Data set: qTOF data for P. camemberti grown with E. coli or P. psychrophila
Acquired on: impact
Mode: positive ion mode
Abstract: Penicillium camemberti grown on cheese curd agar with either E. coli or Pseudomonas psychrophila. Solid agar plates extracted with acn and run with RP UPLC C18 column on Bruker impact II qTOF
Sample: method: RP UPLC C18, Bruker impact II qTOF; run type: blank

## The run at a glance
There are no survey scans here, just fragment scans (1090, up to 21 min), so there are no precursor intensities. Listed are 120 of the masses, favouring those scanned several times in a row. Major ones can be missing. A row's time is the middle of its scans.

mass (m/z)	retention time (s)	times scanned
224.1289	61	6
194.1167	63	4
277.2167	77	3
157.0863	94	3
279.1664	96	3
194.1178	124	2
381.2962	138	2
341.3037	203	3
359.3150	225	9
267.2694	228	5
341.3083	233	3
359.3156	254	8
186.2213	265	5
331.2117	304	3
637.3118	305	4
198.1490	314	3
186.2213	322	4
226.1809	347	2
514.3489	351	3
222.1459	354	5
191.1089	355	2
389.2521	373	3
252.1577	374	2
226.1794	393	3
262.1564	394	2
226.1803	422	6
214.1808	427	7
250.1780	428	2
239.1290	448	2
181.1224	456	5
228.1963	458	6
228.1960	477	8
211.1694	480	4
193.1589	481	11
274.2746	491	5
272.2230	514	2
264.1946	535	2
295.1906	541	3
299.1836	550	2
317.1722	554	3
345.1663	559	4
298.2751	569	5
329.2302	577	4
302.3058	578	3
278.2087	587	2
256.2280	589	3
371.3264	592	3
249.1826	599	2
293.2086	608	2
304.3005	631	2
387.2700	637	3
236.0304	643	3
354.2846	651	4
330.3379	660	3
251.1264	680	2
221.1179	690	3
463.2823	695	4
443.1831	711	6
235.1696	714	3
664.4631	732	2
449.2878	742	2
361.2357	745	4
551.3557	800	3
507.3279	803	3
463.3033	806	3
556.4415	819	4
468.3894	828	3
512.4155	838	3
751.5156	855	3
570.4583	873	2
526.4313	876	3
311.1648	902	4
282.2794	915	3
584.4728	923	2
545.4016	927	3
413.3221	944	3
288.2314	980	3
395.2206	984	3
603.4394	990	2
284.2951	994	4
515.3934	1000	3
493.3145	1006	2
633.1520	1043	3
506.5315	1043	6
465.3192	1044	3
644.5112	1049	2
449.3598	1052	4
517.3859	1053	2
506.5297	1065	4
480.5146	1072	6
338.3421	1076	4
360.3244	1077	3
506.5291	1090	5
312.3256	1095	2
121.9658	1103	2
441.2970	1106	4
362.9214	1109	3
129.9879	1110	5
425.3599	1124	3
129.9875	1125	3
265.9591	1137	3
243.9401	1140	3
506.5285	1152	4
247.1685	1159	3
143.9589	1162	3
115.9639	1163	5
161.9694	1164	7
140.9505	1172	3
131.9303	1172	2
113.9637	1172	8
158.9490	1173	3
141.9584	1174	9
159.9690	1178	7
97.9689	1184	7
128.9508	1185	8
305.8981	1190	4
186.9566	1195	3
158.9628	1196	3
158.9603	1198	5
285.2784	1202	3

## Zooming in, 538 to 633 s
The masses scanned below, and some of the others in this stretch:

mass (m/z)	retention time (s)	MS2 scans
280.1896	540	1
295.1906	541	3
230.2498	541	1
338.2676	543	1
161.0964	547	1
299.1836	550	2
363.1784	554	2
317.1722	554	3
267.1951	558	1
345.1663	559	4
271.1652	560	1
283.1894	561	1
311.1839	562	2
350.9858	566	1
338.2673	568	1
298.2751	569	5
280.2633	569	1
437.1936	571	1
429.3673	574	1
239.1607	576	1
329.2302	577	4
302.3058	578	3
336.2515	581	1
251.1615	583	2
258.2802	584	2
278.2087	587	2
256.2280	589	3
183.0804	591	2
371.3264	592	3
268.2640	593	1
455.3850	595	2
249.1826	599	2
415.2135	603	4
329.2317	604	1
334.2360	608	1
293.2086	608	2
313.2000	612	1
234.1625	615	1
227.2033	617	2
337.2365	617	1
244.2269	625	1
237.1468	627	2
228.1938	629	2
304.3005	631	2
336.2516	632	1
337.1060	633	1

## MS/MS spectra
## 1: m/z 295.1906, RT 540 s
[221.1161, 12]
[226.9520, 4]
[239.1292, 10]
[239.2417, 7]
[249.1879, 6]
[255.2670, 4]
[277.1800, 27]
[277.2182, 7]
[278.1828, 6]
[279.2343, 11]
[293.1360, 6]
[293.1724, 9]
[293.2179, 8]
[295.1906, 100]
Tentative composition C17H27O4+.

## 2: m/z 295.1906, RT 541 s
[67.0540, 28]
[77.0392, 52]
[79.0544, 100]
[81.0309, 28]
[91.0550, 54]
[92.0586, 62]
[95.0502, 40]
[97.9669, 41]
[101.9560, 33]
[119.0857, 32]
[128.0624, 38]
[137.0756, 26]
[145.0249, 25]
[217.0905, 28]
Tentative composition C17H27O4+. Some main peaks are unassigned, so the spectrum may be mixed.

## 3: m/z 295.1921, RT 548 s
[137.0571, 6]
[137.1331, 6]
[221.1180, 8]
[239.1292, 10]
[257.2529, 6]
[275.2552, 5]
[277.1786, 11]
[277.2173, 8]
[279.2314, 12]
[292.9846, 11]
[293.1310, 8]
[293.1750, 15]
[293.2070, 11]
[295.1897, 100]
Tentative composition C17H27O4+. A better scan would help confirm this.

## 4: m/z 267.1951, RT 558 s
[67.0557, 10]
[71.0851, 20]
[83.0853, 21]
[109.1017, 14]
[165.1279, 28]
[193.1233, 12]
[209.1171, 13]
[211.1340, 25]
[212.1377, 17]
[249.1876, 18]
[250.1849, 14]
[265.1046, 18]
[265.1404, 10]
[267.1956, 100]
Tentative composition C16H27O3+.

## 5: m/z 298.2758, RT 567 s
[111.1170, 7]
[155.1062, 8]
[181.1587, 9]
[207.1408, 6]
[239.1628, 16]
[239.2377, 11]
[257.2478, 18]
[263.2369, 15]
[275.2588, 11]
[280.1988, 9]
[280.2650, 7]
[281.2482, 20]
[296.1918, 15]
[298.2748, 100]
The ion is C18H36NO2+.

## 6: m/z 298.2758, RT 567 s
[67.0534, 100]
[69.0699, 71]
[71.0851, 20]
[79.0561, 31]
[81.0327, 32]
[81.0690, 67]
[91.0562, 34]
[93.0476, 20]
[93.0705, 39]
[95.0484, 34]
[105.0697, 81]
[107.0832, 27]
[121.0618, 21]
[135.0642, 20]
Tentative composition C18H36NO2+.

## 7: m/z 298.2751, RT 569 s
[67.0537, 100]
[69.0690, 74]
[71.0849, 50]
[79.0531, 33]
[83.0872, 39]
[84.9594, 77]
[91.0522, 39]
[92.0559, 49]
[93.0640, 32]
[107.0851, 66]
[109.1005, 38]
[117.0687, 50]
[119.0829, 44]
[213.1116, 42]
A weak lead: FA 18:2, C18H32O2, [M+NH4]+. Some main peaks are unassigned, so the spectrum may be mixed.

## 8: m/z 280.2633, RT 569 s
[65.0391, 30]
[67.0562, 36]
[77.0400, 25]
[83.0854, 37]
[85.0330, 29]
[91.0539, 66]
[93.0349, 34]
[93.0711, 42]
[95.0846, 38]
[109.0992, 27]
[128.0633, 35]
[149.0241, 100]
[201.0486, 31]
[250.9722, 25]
Tentative composition C18H34NO+. Some main peaks are unassigned, so the spectrum may be mixed.

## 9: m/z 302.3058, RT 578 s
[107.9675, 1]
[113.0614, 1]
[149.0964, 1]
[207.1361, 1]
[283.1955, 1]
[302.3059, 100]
The ion is C18H40NO2+. A better scan would help confirm this.

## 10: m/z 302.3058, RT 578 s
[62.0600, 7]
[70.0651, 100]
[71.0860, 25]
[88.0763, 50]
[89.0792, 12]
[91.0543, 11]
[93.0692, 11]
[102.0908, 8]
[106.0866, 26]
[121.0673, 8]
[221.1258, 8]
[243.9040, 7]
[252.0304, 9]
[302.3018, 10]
The ion is C18H40NO2+. Confidence 0.99.
Peaks: 62.0600 C2H8NO+; 70.0651 C4H8N+; 71.0860 C5H11+; 88.0763 C4H10NO+; 93.0692 C7H9+; 102.0908 C5H12NO+; 106.0866 C4H12NO2+
Chance of each structure: 2,2'-(Tetradecylimino)diethanol, CCCCCCCCCCCCCCN(CCO)CCO as [M+H]+: 0.10; stearic acid, CCCCCCCCCCCCCCCCCC(=O)O as [M+NH4]+: 0.04; not listed: 0.86

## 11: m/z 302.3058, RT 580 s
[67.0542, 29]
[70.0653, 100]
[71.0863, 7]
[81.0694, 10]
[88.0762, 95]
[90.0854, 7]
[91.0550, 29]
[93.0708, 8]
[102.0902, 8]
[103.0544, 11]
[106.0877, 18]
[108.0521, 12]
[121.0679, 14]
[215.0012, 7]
The ion is C18H40NO2+. Confidence 0.97.
Peaks: 67.0542 C5H7+; 70.0653 C4H8N+; 71.0863 C5H11+; 81.0694 C6H9+; 88.0762 C4H10NO+; 93.0708 C7H9+
Chance of each structure: 2,2'-(Tetradecylimino)diethanol, CCCCCCCCCCCCCCN(CCO)CCO as [M+H]+: 0.10; stearic acid, CCCCCCCCCCCCCCCCCC(=O)O as [M+NH4]+: 0.05; not listed: 0.85

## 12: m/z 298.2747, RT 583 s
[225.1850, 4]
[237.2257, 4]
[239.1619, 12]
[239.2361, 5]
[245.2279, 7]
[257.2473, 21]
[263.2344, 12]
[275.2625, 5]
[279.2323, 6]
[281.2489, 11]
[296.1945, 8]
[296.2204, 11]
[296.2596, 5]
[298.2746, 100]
Tentative composition C18H36NO2+.

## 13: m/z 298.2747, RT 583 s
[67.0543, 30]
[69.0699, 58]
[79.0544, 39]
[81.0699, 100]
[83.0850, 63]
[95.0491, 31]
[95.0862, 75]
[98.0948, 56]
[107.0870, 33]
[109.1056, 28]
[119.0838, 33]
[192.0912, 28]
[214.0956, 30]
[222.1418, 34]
The ion is C18H36NO2+. Some main peaks are unassigned, so the spectrum may be mixed.

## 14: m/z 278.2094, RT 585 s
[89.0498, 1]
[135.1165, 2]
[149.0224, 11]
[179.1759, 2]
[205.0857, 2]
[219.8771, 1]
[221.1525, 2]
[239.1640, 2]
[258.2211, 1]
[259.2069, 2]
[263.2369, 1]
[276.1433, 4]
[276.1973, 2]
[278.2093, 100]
Tentative composition C15H29NNaO2+. This ion alone may not settle the call.

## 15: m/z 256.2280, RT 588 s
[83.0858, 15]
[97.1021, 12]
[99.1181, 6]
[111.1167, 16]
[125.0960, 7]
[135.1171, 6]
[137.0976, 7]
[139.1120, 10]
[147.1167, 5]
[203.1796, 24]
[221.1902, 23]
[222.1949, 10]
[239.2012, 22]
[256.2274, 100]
The ion is C15H30NO2+. Confidence 0.96.
Peaks: 83.0858 C6H11+; 97.1021 C7H13+; 111.1167 C8H15+; 125.0960 C8H13O+; 135.1171 C10H15+; 139.1120 C9H15O+; 203.1796 C15H23+ loss of 2 H2O + NH3; 221.1902 C15H25O+ loss of H2O + NH3; 239.2012 C15H27O2+ loss of NH3; 256.2274 C15H30NO2+ (precursor)

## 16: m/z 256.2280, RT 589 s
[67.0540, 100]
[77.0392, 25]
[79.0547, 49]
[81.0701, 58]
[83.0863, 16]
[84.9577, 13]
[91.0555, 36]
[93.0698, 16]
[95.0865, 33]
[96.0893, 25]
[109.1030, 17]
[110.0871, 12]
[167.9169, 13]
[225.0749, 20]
Tentative composition C15H30NO2+. Confidence 0.75.
Peaks: 67.0540 C5H7+; 77.0392 C6H5+; 79.0547 C6H7+; 81.0701 C6H9+; 83.0863 C6H11+; 93.0698 C7H9+; 95.0865 C7H11+

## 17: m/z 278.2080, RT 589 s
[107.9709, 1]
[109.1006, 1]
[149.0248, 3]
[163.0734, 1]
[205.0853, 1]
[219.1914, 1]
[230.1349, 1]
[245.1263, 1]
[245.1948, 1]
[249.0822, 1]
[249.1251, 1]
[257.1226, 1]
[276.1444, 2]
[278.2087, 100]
Tentative composition C15H29NNaO2+. This ion alone may not settle the call.

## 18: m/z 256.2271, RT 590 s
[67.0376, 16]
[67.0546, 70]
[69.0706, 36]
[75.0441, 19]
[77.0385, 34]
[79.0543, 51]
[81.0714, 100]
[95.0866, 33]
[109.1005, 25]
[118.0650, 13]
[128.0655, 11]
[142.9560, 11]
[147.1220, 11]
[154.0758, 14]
Tentative composition C15H30NO2+. Confidence 0.57.
Peaks: 67.0546 C5H7+; 69.0706 C5H9+; 75.0441 C3H7O2+; 77.0385 C6H5+; 79.0543 C6H7+; 95.0866 C7H11+; 109.1005 C8H13+

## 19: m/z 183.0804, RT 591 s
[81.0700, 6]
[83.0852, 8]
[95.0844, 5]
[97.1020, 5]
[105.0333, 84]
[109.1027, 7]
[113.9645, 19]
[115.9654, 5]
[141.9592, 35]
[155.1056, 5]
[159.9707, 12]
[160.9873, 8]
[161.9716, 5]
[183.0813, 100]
[M+H]+ of C13H10O; best candidate, uncertain: Benzophenone, O=C(c1ccccc1)c1ccccc1. Confidence 0.56.
Peaks: 105.0333 C7H5O+ loss of C6H6; 183.0813 C13H11O+ (precursor)
Chance of each structure for C13H10O [M+H]+: Benzophenone, O=C(c1ccccc1)c1ccccc1: 0.56; not listed: 0.44

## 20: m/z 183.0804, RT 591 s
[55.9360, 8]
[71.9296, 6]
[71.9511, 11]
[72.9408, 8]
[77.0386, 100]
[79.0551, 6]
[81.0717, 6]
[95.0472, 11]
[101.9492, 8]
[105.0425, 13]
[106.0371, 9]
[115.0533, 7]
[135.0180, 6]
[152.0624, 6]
[M+H]+ of C13H10O; best candidate, uncertain: Benzophenone, O=C(c1ccccc1)c1ccccc1. Confidence 0.56.
Peaks: 77.0386 C6H5+; 79.0551 C6H7+; 115.0533 C9H7+ loss of C4H4O
Chance of each structure for C13H10O [M+H]+: Benzophenone, O=C(c1ccccc1)c1ccccc1: 0.56; not listed: 0.44

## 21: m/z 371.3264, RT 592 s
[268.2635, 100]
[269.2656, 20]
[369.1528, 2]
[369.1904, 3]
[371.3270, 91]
Tentative composition C21H43N2O3+. A better scan would help confirm this. Confidence 0.81.
Peaks: 268.2635 C17H34NO+; 371.3270 C21H43N2O3+ (precursor)

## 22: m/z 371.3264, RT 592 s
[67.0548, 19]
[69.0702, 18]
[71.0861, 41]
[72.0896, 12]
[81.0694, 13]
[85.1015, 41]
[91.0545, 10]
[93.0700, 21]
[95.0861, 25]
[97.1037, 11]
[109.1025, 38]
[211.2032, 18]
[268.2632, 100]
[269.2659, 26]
Tentative composition C21H43N2O3+. Confidence 0.83.
Peaks: 67.0548 C5H7+; 69.0702 C5H9+; 71.0861 C5H11+; 81.0694 C6H9+; 85.1015 C6H13+; 91.0545 C7H7+; 93.0700 C7H9+; 95.0861 C7H11+; 268.2632 C17H34NO+

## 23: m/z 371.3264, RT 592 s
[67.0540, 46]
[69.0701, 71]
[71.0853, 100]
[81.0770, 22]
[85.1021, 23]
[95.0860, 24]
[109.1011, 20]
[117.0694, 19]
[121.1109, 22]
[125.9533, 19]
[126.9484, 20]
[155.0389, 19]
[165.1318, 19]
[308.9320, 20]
Tentative composition C21H43N2O3+. Some main peaks are unassigned, so the spectrum may be mixed.

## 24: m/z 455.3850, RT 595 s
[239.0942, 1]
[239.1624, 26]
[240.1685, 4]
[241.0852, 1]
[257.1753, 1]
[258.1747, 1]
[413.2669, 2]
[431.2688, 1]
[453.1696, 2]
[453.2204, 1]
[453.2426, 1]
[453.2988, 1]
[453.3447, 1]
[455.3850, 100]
Tentative composition C26H51N2O4+. A better scan would help confirm this.

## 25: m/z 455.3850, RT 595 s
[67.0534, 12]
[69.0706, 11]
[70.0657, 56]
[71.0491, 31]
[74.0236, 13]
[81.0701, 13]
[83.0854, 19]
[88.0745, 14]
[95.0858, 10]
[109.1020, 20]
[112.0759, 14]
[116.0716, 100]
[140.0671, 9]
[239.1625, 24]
Tentative composition C26H51N2O4+. Confidence 0.74. Likely class: Carboxylic acids and derivatives.
Peaks: 67.0534 C5H7+; 69.0706 C5H9+; 70.0657 C4H8N+; 71.0491 C4H7O+; 74.0236 C2H4NO2+; 81.0701 C6H9+; 83.0854 C6H11+; 95.0858 C7H11+; 109.1020 C8H13+; 112.0759 C6H10NO+; 116.0716 C5H10NO2+

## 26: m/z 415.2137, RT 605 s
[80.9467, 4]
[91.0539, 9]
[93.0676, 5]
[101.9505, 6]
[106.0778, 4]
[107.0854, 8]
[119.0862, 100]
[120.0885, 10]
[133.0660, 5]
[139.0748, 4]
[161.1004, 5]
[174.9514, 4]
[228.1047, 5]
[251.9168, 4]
Tentative composition C24H31O6+. Confidence 0.83.
Peaks: 91.0539 C7H7+; 107.0854 C8H11+; 119.0862 C9H11+

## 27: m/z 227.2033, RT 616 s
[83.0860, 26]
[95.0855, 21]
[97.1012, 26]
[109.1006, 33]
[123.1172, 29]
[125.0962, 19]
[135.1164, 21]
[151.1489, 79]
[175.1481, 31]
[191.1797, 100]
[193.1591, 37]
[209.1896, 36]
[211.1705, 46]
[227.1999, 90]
Tentative composition C14H27O2+. Confidence 0.66.
Peaks: 83.0860 C6H11+; 95.0855 C7H11+; 97.1012 C7H13+; 109.1006 C8H13+; 123.1172 C9H15+; 125.0962 C8H13O+; 151.1489 C11H19+ loss of C3H8O2; 175.1481 C13H19+; 191.1797 C14H23+ loss of 2 H2O; 193.1591 C13H21O+; 209.1896 C14H25O+ loss of H2O; 227.1999 C14H27O2+ (precursor)
Chance of each structure for C14H26O2 [M+H]+: delta-Tetradecalactone, CCCCCCCCCC1CCCC(=O)O1: 0.23; gamma-Tetradecalactone, CCCCCCCCCCC1CCC(=O)O1: 0.07; not listed: 0.70

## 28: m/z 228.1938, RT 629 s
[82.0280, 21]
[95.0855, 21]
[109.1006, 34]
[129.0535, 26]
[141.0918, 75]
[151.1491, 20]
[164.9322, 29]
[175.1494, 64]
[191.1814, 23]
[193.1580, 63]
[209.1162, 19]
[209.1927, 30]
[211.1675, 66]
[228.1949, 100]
Ion C13H26NO2+, likely [M+H]+ of C13H25NO2; structure open.

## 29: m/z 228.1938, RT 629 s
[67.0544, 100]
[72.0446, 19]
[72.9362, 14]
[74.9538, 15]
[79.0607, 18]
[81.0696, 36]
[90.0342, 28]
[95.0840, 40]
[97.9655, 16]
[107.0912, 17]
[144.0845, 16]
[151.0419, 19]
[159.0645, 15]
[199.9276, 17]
Tentative composition C13H26NO2+. A better scan would help confirm this. Some main peaks are unassigned, so the spectrum may be mixed.

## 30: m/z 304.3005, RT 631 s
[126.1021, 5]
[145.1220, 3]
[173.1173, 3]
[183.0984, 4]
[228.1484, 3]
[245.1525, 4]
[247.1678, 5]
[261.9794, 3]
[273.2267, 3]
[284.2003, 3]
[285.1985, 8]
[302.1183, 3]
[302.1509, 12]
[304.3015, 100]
Tentative composition C21H38N+. A better scan would help confirm this.

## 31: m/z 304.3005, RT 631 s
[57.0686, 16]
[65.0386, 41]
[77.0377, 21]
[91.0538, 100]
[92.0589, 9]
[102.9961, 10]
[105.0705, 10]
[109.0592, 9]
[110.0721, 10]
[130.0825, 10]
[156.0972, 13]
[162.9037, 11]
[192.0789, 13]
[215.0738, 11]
Tentative composition C21H38N+. Confidence 0.88.
Peaks: 65.0386 C5H5+; 77.0377 C6H5+; 91.0538 C7H7+; 105.0705 C8H9+

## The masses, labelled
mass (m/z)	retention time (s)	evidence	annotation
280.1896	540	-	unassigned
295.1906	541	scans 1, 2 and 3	tentatively C17H27O4+
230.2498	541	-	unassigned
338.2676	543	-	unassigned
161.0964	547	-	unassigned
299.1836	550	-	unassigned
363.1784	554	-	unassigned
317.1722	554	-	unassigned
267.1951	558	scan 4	tentatively C16H27O3+
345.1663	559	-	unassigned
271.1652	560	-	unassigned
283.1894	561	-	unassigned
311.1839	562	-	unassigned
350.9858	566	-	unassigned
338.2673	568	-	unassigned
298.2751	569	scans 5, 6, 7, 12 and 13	tentatively FA 18:2, C18H32O2 [M+NH4]+ (the spectrum may be mixed)
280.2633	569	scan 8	tentatively C18H34NO+ (the spectrum may be mixed)
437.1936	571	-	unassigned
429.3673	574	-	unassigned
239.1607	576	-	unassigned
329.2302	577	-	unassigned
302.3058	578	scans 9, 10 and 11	probably C18H40NO2+
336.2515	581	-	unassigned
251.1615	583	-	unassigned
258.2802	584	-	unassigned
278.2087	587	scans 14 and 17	tentatively C15H29NNaO2+
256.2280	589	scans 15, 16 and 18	C15H30NO2+
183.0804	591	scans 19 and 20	tentatively Benzophenone, C13H10O [M+H]+, usually a lab contaminant
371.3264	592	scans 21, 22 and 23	tentatively C21H43N2O3+
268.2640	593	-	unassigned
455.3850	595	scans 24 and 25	tentatively C26H51N2O4+
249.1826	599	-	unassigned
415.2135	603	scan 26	tentatively C24H31O6+
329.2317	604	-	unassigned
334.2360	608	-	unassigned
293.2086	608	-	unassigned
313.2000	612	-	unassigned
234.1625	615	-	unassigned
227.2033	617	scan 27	tentatively C14H27O2+
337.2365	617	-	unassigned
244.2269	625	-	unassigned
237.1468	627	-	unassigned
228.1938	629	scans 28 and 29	probably C13H25NO2 [M+H]+
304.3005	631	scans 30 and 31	tentatively C21H38N+
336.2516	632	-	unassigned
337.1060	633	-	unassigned